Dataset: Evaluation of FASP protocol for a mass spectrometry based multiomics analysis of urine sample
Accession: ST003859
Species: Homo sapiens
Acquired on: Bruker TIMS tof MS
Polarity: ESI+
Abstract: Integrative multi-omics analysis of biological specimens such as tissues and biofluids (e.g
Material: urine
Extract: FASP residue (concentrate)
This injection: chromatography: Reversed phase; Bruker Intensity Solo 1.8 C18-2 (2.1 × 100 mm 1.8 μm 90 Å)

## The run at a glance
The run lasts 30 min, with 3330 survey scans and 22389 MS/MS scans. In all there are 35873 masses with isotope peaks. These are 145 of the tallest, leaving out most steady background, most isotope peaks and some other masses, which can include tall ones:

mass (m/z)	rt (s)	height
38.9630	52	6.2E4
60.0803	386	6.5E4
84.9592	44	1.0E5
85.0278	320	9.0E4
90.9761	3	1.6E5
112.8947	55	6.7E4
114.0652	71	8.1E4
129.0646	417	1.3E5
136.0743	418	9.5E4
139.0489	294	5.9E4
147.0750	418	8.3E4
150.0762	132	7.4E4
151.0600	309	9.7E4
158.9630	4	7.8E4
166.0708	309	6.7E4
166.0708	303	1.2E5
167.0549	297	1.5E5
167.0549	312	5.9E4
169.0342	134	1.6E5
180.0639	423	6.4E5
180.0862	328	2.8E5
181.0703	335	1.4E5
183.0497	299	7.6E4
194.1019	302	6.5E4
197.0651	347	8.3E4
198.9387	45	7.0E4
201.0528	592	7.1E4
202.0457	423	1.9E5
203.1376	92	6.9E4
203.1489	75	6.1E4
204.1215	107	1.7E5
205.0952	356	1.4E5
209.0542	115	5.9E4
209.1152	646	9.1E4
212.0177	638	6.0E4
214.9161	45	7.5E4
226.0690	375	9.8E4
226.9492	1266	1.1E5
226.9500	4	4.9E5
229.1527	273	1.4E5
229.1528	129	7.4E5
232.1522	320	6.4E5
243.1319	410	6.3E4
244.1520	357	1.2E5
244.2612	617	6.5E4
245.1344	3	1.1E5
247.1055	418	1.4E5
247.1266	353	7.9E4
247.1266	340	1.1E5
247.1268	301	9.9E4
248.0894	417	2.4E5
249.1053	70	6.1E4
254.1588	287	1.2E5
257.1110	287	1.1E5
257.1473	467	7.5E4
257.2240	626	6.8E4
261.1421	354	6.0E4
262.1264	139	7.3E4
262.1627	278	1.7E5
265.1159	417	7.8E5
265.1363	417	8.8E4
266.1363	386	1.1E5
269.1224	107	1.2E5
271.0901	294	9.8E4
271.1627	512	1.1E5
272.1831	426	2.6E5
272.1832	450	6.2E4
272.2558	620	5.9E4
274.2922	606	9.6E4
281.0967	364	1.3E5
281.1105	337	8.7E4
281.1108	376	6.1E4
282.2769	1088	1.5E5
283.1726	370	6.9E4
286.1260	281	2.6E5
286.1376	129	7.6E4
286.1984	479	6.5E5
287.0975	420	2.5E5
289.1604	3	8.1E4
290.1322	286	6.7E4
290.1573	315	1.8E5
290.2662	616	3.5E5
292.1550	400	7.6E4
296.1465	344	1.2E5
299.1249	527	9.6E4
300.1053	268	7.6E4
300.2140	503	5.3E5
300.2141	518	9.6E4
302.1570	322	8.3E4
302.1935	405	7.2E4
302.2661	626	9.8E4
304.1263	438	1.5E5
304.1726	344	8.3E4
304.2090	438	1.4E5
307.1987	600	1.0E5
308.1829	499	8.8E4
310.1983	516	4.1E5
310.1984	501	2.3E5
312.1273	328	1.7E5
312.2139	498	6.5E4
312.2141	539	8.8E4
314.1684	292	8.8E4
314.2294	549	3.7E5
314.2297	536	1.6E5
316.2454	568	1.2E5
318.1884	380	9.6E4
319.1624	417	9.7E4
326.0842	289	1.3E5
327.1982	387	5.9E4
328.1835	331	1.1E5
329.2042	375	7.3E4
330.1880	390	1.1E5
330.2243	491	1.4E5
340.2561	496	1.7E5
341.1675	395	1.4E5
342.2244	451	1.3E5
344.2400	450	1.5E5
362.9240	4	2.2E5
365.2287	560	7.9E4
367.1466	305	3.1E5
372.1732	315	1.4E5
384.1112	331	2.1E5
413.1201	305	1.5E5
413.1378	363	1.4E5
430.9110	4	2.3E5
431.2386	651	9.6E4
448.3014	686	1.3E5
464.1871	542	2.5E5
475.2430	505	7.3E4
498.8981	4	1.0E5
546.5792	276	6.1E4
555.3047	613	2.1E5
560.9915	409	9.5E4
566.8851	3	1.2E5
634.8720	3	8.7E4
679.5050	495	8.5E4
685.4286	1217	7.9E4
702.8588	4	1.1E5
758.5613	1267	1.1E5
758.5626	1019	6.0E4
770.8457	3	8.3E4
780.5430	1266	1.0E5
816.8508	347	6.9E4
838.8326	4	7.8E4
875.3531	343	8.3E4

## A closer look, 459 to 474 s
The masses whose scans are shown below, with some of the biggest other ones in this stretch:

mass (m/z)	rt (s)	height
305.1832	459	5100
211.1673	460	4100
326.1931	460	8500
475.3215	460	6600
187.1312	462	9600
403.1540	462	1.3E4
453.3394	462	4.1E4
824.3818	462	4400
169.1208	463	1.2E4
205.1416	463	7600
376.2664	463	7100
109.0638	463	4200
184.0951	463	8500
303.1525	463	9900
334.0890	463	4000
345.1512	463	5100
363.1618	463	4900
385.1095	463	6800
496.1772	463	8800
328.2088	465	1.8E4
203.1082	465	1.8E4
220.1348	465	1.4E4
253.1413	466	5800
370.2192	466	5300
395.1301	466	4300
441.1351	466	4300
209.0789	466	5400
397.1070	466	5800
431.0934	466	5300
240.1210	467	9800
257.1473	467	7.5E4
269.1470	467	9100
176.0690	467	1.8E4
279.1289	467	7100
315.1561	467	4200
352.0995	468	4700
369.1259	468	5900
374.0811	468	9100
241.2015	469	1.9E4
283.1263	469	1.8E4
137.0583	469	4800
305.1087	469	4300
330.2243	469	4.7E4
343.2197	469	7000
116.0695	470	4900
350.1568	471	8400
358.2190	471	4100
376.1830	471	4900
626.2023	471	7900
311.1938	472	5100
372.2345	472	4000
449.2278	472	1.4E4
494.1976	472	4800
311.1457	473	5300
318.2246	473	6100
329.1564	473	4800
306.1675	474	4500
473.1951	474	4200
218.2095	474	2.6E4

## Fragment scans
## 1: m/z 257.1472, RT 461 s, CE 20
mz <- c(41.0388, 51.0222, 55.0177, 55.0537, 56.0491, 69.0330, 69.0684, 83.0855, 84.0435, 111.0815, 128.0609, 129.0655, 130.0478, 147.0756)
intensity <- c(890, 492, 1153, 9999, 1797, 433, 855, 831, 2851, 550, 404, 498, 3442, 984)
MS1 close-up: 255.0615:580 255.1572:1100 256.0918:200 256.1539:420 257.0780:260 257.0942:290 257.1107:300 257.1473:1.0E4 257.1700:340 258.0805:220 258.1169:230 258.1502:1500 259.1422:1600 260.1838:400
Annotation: Ion C12H21N2O4+, likely [M+H]+ of C12H20N2O4; structure open. Class: Carboxylic acids and derivatives.
Structure candidates for C12H20N2O4 [M+H]+, most likely first: N(2)-[(2E)-3-methylhex-2-enoyl]-glutamine, CCCC(C)=CC(=O)NC(CCC(N)=O)C(=O)O (0.13); 5-amino-2-(hept-2-enoylamino)-5-oxopentanoic acid, CCCCC=CC(=O)NC(CCC(N)=O)C(=O)O (in silico) (0.08); not listed (0.79)
Annotated peaks: 41.0388 C3H5+; 51.0222 C4H3+; 55.0177 C3H3O+; 55.0537 C4H7+; 56.0491 C3H6N+; 69.0330 C4H5O+; 69.0684 C5H9+; 83.0855 C6H11+; 84.0435 C4H6NO+; 129.0655 C5H9N2O2+; 147.0756 C5H11N2O3+

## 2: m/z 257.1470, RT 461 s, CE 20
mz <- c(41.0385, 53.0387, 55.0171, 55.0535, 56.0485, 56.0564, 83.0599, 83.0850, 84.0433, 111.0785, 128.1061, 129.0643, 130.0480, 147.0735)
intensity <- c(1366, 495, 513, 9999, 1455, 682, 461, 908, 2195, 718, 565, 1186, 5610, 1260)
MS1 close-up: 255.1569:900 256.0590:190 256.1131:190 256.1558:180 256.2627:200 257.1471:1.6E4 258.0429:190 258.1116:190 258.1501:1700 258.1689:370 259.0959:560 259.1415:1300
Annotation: Ion C12H21N2O4+, likely [M+H]+ of C12H20N2O4; structure open. Class: Carboxylic acids and derivatives.
Structure candidates for C12H20N2O4 [M+H]+, most likely first: N(2)-[(2E)-3-methylhex-2-enoyl]-glutamine, CCCC(C)=CC(=O)NC(CCC(N)=O)C(=O)O (0.13); 5-amino-2-(hept-2-enoylamino)-5-oxopentanoic acid, CCCCC=CC(=O)NC(CCC(N)=O)C(=O)O (in silico) (0.08); not listed (0.79)
Annotated peaks: 41.0385 C3H5+; 53.0387 C4H5+; 55.0171 C3H3O+; 55.0535 C4H7+; 56.0485 C3H6N+; 83.0599 C4H7N2+; 83.0850 C6H11+; 84.0433 C4H6NO+; 128.1061 C7H14NO+; 129.0643 C5H9N2O2+; 130.0480 C5H8NO3+

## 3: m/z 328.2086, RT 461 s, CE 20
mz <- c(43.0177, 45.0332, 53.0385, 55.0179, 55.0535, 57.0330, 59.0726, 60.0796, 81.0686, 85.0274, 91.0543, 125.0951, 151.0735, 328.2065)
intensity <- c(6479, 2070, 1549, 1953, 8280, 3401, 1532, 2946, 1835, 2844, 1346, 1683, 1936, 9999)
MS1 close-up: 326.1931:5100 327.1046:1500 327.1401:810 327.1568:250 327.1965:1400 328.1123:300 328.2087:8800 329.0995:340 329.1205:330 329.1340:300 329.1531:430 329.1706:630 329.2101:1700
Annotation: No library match. Candidate ion formulas, none certain: C17H30NO5+ 0.75. Assuming C17H30NO5+: fragment formulas: 151.0735 C9H11O2+, 125.0951 C8H13O+, 91.0543 C7H7+, 85.0274 C4H5O2+, 81.0686 C6H9+, 60.0796 C3H10N+, 57.0330 C3H5O+, 55.0535 C4H7+, 55.0179 C3H3O+, 53.0385 C4H5+, 45.0332 C2H5O+, 43.0177 C2H3O+.

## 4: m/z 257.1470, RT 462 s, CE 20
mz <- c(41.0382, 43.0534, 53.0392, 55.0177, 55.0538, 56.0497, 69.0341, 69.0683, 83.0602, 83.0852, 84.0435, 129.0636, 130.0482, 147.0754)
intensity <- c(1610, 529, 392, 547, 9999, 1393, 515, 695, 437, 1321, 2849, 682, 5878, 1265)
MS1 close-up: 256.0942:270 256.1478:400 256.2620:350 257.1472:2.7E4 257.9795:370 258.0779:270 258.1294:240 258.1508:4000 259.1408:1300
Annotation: Ion C12H21N2O4+, likely [M+H]+ of C12H20N2O4; structure open. Class: Carboxylic acids and derivatives.
Structure candidates for C12H20N2O4 [M+H]+, most likely first: N(2)-[(2E)-3-methylhex-2-enoyl]-glutamine, CCCC(C)=CC(=O)NC(CCC(N)=O)C(=O)O (0.13); 5-amino-2-(hept-2-enoylamino)-5-oxopentanoic acid, CCCCC=CC(=O)NC(CCC(N)=O)C(=O)O (in silico) (0.08); not listed (0.79)
Annotated peaks: 41.0382 C3H5+; 43.0534 C3H7+; 55.0177 C3H3O+; 55.0538 C4H7+; 56.0497 C3H6N+; 83.0602 C4H7N2+; 83.0852 C6H11+; 84.0435 C4H6NO+; 130.0482 C5H8NO3+; 147.0754 C5H11N2O3+

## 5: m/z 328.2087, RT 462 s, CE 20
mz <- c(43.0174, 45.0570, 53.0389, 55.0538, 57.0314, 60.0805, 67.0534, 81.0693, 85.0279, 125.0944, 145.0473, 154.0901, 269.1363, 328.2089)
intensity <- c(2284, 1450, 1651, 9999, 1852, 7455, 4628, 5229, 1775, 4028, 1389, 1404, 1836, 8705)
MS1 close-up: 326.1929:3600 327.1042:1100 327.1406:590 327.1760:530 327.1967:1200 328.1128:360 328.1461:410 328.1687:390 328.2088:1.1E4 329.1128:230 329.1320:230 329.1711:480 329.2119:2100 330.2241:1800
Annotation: Ion formula probably C17H30NO5+.
Annotated peaks: 43.0174 C2H3O+; 53.0389 C4H5+; 55.0538 C4H7+; 60.0805 C3H10N+; 67.0534 C5H7+; 81.0693 C6H9+; 85.0279 C4H5O2+; 125.0944 C8H13O+; 269.1363 C14H21O5+ loss of C3H9N; 328.2089 C17H30NO5+ (precursor)

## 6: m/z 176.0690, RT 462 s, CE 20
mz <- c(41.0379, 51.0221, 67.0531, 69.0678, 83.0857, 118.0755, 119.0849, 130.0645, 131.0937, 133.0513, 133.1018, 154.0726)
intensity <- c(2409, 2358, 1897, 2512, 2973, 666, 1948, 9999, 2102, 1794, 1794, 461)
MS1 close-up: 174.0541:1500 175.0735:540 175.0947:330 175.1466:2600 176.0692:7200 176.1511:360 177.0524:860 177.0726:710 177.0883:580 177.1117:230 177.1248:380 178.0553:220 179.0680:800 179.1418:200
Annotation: The ion is C10H10NO2+.
Structure candidates for C10H9NO2 [M+H]+, most likely first: Indole-3-acetic acid, O=C(O)Cc1c[nH]c2ccccc12 (0.21); 5-Hydroxyindoleacetaldehyde, O=CCc1c[nH]c2ccc(O)cc12 (0.07); 1H-indol-7-ylmethyl formate, O=COCc1cccc2cc[nH]c12 (0.04); not listed (0.68)
Annotated peaks: 41.0379 C3H5+; 51.0221 C4H3+; 67.0531 C5H7+; 130.0645 C9H8N+ loss of CH2O2; 133.0513 C8H7NO+•

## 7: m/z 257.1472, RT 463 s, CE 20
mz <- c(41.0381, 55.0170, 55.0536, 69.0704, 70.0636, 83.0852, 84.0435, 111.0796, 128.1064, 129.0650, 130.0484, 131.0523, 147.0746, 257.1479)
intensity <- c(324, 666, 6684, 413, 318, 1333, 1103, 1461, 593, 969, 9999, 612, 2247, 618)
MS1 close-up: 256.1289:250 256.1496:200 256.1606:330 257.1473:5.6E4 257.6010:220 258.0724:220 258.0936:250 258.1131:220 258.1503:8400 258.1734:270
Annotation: Ion C12H21N2O4+, likely [M+H]+ of C12H20N2O4; structure open. Class: Carboxylic acids and derivatives.
Structure candidates for C12H20N2O4 [M+H]+, most likely first: N(2)-[(2E)-3-methylhex-2-enoyl]-glutamine, CCCC(C)=CC(=O)NC(CCC(N)=O)C(=O)O (0.17); 5-amino-2-(hept-2-enoylamino)-5-oxopentanoic acid, CCCCC=CC(=O)NC(CCC(N)=O)C(=O)O (in silico) (0.06); not listed (0.77)
Annotated peaks: 55.0170 C3H3O+; 55.0536 C4H7+; 69.0704 C5H9+; 83.0852 C6H11+; 84.0435 C4H6NO+; 111.0796 C7H11O+; 128.1064 C7H14NO+; 129.0650 C5H9N2O2+; 130.0484 C5H8NO3+; 147.0746 C5H11N2O3+; 257.1479 C12H21N2O4+ (precursor)

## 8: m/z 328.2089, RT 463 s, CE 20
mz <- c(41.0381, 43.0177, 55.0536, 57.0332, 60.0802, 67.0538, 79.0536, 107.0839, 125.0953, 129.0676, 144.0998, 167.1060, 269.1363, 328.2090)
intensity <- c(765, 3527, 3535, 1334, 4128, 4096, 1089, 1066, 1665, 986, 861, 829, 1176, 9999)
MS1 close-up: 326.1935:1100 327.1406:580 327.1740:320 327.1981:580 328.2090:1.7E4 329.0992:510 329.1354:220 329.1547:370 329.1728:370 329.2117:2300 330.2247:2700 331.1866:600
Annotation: The ion is C17H30NO5+. This scan alone may not settle the call.
Annotated peaks: 41.0381 C3H5+; 43.0177 C2H3O+; 55.0536 C4H7+; 57.0332 C3H5O+; 60.0802 C3H10N+; 67.0538 C5H7+; 79.0536 C6H7+; 107.0839 C8H11+; 125.0953 C8H13O+; 167.1060 C10H15O2+; 269.1363 C14H21O5+ loss of C3H9N; 328.2090 C17H30NO5+ (precursor)

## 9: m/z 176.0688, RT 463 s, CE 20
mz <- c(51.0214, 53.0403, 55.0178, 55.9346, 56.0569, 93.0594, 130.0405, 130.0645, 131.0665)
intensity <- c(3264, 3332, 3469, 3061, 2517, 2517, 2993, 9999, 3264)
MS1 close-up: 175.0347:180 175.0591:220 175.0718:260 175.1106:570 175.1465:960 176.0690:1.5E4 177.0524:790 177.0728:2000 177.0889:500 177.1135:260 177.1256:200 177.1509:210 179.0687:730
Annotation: Ion C10H10NO2+, likely [M+H]+ of C10H9NO2; structure open.

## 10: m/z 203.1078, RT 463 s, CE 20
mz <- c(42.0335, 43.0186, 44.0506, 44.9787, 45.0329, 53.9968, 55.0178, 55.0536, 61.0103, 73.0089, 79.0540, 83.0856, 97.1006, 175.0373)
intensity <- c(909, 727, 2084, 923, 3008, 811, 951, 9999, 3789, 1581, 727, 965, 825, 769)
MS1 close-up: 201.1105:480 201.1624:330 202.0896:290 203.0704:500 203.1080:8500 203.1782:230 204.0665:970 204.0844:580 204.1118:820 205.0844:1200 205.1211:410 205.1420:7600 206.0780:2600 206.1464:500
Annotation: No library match. Formula: undetermined. By mass alone: 97.1006 C7H13+, 79.0540 C6H7+, 55.0536 C4H7+, 55.0178 C3H3O+, 45.0329 C2H5O+.

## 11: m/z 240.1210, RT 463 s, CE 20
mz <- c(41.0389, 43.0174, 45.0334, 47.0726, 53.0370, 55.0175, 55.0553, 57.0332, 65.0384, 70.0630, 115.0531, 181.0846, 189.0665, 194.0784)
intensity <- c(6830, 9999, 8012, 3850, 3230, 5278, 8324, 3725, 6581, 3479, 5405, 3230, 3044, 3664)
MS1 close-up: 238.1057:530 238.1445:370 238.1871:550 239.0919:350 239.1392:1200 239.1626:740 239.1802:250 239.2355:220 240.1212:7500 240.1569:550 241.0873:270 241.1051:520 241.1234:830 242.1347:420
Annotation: Appears at about the same time as scan 1, and together they fit one molecule, C12H20N2O4, as [M+H]+ there and [M+H-NH3]+ here. That would make the ion C12H18NO4+.
Annotated peaks: 41.0389 C3H5+; 43.0174 C2H3O+; 45.0334 C2H5O+; 55.0175 C3H3O+; 57.0332 C3H5O+; 65.0384 C5H5+; 115.0531 C9H7+; 181.0846 C10H13O3+ loss of C2H5NO

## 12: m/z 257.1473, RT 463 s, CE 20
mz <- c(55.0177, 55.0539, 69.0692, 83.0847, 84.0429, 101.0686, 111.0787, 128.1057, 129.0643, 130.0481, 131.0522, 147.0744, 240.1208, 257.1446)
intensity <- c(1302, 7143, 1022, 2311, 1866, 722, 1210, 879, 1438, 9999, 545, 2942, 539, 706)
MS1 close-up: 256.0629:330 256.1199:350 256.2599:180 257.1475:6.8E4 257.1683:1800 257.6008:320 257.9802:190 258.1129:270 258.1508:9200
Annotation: Ion formula probably C12H21N2O4+. This scan alone may not settle the call.
Annotated peaks: 55.0177 C3H3O+; 55.0539 C4H7+; 69.0692 C5H9+; 83.0847 C6H11+; 84.0429 C4H6NO+; 111.0787 C7H11O+; 128.1057 C7H14NO+; 129.0643 C5H9N2O2+; 130.0481 C5H8NO3+; 147.0744 C5H11N2O3+; 240.1208 C12H18NO4+ loss of NH3

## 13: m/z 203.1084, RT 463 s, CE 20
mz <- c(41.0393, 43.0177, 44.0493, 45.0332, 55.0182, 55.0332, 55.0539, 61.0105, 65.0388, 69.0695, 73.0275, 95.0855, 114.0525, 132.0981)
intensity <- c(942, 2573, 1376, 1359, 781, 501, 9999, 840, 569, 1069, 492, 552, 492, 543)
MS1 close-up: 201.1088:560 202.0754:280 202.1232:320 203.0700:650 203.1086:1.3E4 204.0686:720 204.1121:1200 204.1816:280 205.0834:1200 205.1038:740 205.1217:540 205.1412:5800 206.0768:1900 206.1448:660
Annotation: Ion formula probably C10H19O2S+. This spectrum alone may not be enough to confirm it.
Annotated peaks: 41.0393 C3H5+; 43.0177 C2H3O+; 45.0332 C2H5O+; 55.0182 C3H3O+; 55.0539 C4H7+; 61.0105 C2H5S+; 65.0388 C5H5+; 69.0695 C5H9+; 73.0275 C3H5O2+; 95.0855 C7H11+

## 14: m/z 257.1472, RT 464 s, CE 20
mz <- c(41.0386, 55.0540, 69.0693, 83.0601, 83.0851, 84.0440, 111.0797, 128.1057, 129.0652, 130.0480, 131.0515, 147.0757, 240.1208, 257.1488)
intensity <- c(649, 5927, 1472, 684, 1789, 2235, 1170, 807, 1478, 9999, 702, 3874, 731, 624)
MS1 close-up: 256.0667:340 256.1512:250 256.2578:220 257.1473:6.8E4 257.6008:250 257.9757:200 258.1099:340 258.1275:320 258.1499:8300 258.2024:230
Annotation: Ion C12H21N2O4+, likely [M+H]+ of C12H20N2O4; structure open. Class: Carboxylic acids and derivatives.
Structure candidates for C12H20N2O4 [M+H]+, most likely first: N(2)-[(2E)-3-methylhex-2-enoyl]-glutamine, CCCC(C)=CC(=O)NC(CCC(N)=O)C(=O)O (0.17); 5-amino-2-(hept-2-enoylamino)-5-oxopentanoic acid, CCCCC=CC(=O)NC(CCC(N)=O)C(=O)O (in silico) (0.06); not listed (0.77)
Annotated peaks: 41.0386 C3H5+; 55.0540 C4H7+; 69.0693 C5H9+; 83.0601 C4H7N2+; 83.0851 C6H11+; 84.0440 C4H6NO+; 111.0797 C7H11O+; 128.1057 C7H14NO+; 129.0652 C5H9N2O2+; 130.0480 C5H8NO3+; 147.0757 C5H11N2O3+; 240.1208 C12H18NO4+ loss of NH3; 257.1488 C12H21N2O4+ (precursor)

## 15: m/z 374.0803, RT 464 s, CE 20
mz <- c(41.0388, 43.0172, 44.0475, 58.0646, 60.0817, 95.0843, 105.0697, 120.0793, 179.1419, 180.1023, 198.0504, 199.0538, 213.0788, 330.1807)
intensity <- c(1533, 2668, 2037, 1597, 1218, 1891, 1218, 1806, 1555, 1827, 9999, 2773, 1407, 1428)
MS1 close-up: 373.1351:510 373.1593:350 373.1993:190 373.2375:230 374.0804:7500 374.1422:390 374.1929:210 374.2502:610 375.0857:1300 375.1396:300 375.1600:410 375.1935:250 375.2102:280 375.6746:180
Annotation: Ion C16H17NNaO8+, likely [M+Na]+ of C16H17NO8; structure open. Another ion of the same compound would help confirm this.
Annotated peaks: 41.0388 C3H5+; 43.0172 C2H3O+; 58.0646 C3H8N+; 95.0843 C7H11+; 105.0697 C8H9+; 120.0793 C8H10N+; 198.0504 C10H9NNaO2+

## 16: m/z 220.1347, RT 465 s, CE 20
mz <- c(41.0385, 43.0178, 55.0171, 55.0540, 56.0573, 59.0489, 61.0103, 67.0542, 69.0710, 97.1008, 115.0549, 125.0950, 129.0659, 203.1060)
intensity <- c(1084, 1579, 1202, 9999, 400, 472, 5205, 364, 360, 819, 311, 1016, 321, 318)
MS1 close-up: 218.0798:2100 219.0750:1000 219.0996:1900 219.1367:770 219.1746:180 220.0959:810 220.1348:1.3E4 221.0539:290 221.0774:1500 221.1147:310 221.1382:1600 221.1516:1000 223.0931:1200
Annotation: Ion formula probably C10H22NO2S+.
Annotated peaks: 41.0385 C3H5+; 43.0178 C2H3O+; 55.0171 C3H3O+; 55.0540 C4H7+; 59.0489 C3H7O+; 61.0103 C2H5S+; 97.1008 C7H13+; 125.0950 C8H13O+

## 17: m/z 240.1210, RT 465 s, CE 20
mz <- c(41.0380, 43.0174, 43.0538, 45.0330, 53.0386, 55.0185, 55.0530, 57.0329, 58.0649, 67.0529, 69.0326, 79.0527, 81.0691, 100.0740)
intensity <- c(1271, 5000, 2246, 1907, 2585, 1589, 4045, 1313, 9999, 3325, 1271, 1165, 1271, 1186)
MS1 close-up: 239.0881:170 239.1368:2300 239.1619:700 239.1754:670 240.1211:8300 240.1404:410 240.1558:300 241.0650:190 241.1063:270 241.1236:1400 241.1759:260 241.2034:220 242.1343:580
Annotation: Appears at about the same time as scan 1, and together they fit one molecule, C12H20N2O4, as [M+H]+ there and [M+H-NH3]+ here. So this ion is probably C12H18NO4+.
Annotated peaks: 41.0380 C3H5+; 43.0174 C2H3O+; 43.0538 C3H7+; 45.0330 C2H5O+; 53.0386 C4H5+; 55.0530 C4H7+; 57.0329 C3H5O+; 58.0649 C3H8N+; 67.0529 C5H7+; 69.0326 C4H5O+; 79.0527 C6H7+; 81.0691 C6H9+; 100.0740 C5H10NO+

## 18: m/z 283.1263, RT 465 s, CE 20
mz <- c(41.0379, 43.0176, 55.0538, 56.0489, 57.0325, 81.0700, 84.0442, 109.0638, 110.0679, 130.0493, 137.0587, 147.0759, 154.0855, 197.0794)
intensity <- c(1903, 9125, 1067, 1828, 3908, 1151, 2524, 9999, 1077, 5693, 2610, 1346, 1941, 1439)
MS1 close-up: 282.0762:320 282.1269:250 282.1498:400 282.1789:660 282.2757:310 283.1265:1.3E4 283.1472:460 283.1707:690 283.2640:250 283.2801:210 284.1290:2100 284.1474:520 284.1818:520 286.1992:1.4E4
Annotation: Ion formula probably C13H19N2O5+.
Annotated peaks: 41.0379 C3H5+; 43.0176 C2H3O+; 55.0538 C4H7+; 56.0489 C3H6N+; 57.0325 C3H5O+; 81.0700 C6H9+; 84.0442 C4H6NO+; 109.0638 C7H9O+; 130.0493 C5H8NO3+; 137.0587 C8H9O2+; 147.0759 C5H11N2O3+; 154.0855 C8H12NO2+; 197.0794 C10H13O4+ loss of C3H6N2O

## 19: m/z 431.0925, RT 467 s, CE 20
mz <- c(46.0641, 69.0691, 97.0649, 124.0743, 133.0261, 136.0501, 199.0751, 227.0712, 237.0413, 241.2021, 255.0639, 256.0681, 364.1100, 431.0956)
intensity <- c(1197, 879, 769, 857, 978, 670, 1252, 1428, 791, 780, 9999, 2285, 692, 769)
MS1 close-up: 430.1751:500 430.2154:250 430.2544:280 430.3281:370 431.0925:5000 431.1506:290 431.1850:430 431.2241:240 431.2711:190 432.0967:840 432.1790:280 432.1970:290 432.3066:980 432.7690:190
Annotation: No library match. Candidate ion formulas, none certain: C15H20N4O9P+ 0.67. If right, neutral C15H19N4O9P, [M+H]+. Assuming C15H20N4O9P+: assigned product ions: 237.0413 C10H10N2O3P+, 136.0501 C6H6N3O+, 124.0743 C7H10NO+, 97.0649 C6H9O+, 69.0691 C5H9+, 46.0641 C2H8N+.

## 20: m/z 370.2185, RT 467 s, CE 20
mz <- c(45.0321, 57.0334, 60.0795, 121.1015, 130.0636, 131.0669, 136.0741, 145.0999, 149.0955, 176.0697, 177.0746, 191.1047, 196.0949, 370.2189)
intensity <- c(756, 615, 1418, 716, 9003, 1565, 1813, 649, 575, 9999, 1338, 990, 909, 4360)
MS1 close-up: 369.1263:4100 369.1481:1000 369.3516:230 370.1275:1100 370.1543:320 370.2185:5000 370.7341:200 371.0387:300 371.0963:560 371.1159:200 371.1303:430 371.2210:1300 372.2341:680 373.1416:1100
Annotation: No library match. Formula: undetermined. By mass alone: 149.0955 C10H13O+, 145.0999 C11H13+, 57.0334 C3H5O+.

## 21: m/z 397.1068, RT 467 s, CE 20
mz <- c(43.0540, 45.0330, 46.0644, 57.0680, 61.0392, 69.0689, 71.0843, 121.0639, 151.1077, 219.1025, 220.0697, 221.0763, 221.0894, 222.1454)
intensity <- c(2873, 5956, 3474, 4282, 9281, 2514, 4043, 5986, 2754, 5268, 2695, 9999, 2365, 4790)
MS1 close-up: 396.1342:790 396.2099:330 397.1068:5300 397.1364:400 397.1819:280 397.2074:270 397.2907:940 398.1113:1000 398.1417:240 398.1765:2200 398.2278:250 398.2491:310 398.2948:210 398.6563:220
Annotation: Ion formula probably C16H22NaO10+.
Annotated peaks: 43.0540 C3H7+; 45.0330 C2H5O+; 69.0689 C5H9+; 71.0843 C5H11+; 121.0639 C8H9O+; 151.1077 C8H16NaO+; 220.0697 C10H13NaO4+•; 221.0763 C10H14NaO4+

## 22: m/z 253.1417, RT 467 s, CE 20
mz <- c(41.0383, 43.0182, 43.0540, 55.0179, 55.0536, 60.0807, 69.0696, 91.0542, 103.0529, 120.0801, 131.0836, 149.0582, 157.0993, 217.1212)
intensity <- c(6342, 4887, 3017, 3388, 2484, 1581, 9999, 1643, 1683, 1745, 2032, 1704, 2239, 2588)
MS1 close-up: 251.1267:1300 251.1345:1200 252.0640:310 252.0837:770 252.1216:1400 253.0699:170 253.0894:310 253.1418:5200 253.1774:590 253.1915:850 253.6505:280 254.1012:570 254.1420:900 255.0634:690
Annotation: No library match. Formula: undetermined. Neutral losses: 2 H2O to 217.1212. By mass alone: 120.0801 C8H10N+, 69.0696 C5H9+, 60.0807 C3H10N+, 55.0536 C4H7+, 55.0179 C3H3O+, 43.0540 C3H7+, 41.0383 C3H5+. Possible markers: 120.0801 (phenylalanine immonium).

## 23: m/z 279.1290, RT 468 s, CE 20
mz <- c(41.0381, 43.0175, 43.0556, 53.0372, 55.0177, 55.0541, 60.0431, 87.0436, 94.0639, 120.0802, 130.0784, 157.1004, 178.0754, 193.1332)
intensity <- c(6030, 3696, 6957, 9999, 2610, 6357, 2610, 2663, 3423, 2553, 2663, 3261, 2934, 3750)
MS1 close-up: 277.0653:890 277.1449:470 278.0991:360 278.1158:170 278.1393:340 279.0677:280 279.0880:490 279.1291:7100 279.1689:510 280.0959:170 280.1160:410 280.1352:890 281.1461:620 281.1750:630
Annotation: Elutes with scan 1, and together they fit one molecule, C12H20N2O4, as [M+H]+ there and [M+Na]+ here. That would make the ion C12H20N2NaO4+.

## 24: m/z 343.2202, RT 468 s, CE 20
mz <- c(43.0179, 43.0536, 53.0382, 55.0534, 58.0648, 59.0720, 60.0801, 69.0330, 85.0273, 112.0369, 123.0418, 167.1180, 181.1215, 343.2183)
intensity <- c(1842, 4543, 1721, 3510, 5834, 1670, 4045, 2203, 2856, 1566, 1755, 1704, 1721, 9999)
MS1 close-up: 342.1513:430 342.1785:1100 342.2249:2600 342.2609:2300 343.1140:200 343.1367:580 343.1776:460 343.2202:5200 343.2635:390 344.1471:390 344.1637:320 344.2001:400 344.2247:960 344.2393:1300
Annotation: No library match. Candidate ion formulas, none certain: C17H31N2O5+ 0.14. By mass alone: 85.0273 C4H5O2+, 69.0330 C4H5O+, 60.0801 C3H10N+, 58.0648 C3H8N+, 55.0534 C4H7+, 53.0382 C4H5+, 43.0536 C3H7+, 43.0179 C2H3O+. Possible markers: 85.0273 (the acylcarnitine marker).

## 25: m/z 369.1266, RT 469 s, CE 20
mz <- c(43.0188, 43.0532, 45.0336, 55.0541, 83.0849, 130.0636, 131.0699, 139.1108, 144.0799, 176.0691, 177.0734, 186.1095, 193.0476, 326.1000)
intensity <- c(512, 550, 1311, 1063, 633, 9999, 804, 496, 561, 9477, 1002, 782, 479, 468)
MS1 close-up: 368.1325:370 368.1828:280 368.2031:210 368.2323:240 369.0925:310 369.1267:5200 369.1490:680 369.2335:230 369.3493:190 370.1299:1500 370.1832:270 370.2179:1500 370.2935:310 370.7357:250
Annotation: Comes out with scan 15, and the two masses fit one molecule, C16H17NO8, as [M+Na]+ there and [M+NH4]+ here. That would make the ion C16H21N2O8+.
Structure candidates for C16H17NO8 [M+NH4]+, most likely first: O=C(O)Cc1cn(C2OC(C(=O)O)C(O)C(O)C2O)c2ccccc12 (in silico) (0.13); Indolylacetylglucuronide, O=C(Cc1c[nH]c2ccccc12)OC1OC(C(=O)O)C(O)C(O)C1O (0.05); not listed (0.82)
Annotated peaks: 43.0532 C3H7+; 45.0336 C2H5O+; 55.0541 C4H7+; 83.0849 C6H11+; 130.0636 C9H8N+; 139.1108 C9H15O+; 144.0799 C10H10N+; 176.0691 C10H10NO2+; 193.0476 C10H9O4+

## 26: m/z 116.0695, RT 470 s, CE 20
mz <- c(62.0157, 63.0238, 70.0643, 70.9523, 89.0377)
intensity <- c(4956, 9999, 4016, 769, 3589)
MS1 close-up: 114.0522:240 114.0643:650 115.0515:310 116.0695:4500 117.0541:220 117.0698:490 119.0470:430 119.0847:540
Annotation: Ion C5H10NO2+, likely [M+H]+ of C5H9NO2; structure open.

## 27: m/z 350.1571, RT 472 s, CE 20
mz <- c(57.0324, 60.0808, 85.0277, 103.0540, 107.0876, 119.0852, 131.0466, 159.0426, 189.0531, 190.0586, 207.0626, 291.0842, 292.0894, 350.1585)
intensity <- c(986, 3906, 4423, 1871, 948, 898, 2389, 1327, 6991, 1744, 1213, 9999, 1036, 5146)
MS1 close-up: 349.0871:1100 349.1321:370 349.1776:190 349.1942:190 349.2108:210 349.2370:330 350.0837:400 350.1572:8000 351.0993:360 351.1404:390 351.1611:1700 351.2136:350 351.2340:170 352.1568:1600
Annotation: Ion formula probably C18H24NO6+. This scan alone may not settle the call.
Annotated peaks: 57.0324 C3H5O+; 60.0808 C3H10N+; 85.0277 C4H5O2+; 103.0540 C8H7+; 119.0852 C9H11+; 159.0426 C10H7O2+; 189.0531 C11H9O3+; 291.0842 C15H15O6+ loss of C3H9N; 350.1585 C18H24NO6+ (precursor)

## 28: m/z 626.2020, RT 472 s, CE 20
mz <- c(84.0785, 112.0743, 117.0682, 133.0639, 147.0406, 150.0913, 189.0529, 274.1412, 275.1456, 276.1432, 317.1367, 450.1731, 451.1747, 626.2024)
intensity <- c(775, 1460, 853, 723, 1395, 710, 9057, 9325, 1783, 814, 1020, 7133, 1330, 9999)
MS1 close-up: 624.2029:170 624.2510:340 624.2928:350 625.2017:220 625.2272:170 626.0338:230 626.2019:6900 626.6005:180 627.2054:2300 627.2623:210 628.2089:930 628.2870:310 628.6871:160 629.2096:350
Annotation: Ion C28H36NO15+, likely [M+H]+ of C28H35NO15; structure open.
Annotated peaks: 112.0743 C6H10NO+; 117.0682 C9H9+; 133.0639 C9H9O+; 189.0529 C11H9O3+; 274.1412 C16H20NO3+; 317.1367 C18H21O5+; 450.1731 C22H28NO9+; 626.2024 C28H36NO15+ (precursor)

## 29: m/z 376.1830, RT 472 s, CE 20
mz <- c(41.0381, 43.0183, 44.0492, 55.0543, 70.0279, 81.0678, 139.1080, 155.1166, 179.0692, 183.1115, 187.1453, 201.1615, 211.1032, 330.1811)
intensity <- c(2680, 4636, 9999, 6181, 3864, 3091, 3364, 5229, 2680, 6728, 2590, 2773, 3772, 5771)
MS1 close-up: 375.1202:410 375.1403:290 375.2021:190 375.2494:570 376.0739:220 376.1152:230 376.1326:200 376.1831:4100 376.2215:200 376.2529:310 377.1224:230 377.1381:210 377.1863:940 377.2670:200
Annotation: Ion formula probably C19H26N3O5+.
Annotated peaks: 41.0381 C3H5+; 43.0183 C2H3O+; 44.0492 C2H6N+; 55.0543 C4H7+; 70.0279 C3H4NO+; 155.1166 C8H15N2O+; 179.0692 C10H11O3+; 183.1115 C9H15N2O2+; 201.1615 C15H21+

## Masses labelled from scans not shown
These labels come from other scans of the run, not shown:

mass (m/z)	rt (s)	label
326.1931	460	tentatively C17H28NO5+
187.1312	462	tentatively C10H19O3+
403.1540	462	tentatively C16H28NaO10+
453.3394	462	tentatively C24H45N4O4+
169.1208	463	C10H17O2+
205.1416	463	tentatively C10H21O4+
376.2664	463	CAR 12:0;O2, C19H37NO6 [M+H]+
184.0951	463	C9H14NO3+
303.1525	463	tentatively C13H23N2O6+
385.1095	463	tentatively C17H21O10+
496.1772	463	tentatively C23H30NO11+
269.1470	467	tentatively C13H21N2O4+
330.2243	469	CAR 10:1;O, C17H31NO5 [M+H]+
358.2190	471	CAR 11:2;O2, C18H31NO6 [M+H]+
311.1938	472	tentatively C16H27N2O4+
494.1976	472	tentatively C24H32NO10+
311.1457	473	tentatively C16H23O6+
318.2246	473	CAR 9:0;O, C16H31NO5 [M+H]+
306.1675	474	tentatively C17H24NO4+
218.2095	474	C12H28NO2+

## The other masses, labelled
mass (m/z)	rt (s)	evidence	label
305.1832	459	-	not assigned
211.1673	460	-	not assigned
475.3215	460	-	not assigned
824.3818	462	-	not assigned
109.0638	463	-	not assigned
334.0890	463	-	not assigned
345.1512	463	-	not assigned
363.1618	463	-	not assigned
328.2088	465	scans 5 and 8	tentatively C17H30NO5+
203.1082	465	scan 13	tentatively C10H19O2S+
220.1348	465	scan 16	tentatively C10H22NO2S+
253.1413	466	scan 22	not assigned
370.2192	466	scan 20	not assigned
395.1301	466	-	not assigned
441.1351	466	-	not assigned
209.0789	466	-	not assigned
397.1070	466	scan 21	tentatively C16H22NaO10+
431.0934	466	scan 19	not assigned
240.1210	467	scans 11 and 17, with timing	probably [M+H-NH3]+ of the molecule that gives 257.1473 (C12H20N2O4)
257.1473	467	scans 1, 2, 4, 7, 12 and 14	probably C12H20N2O4 [M+H]+
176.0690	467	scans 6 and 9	probably C10H9NO2 [M+H]+
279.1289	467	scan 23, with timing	probably [M+Na]+ of the molecule that gives 257.1473 (C12H20N2O4)
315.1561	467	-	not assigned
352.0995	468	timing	probably [M+H]+ of the molecule that gives 374.0811 (C16H17NO8)
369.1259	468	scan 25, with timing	probably [M+NH4]+ of the molecule that gives 374.0811 (C16H17NO8)
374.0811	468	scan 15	probably C16H17NO8 [M+Na]+
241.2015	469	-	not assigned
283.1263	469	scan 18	tentatively C13H19N2O5+
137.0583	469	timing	probably an in-source fragment of the molecule that gives 283.1263 (tentatively C13H19N2O5+)
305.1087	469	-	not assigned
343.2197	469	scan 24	not assigned
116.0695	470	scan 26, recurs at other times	probably C5H9NO2 [M+H]+ (perhaps background, or a peak's tail)
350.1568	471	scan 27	tentatively C18H24NO6+
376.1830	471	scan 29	tentatively C19H26N3O5+
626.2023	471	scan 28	probably C28H35NO15 [M+H]+
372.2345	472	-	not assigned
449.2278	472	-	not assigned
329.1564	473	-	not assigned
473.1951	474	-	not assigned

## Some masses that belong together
- At 467 s, 3 masses probably come from one molecule, C12H20N2O4: 257.1473 [M+H]+, 279.1289 [M+Na]+ and 240.1210 [M+H-NH3]+.
- At 468 s, 3 masses probably come from one molecule, C16H17NO8: 374.0811 [M+Na]+, 352.0995 [M+H]+ and 369.1259 [M+NH4]+.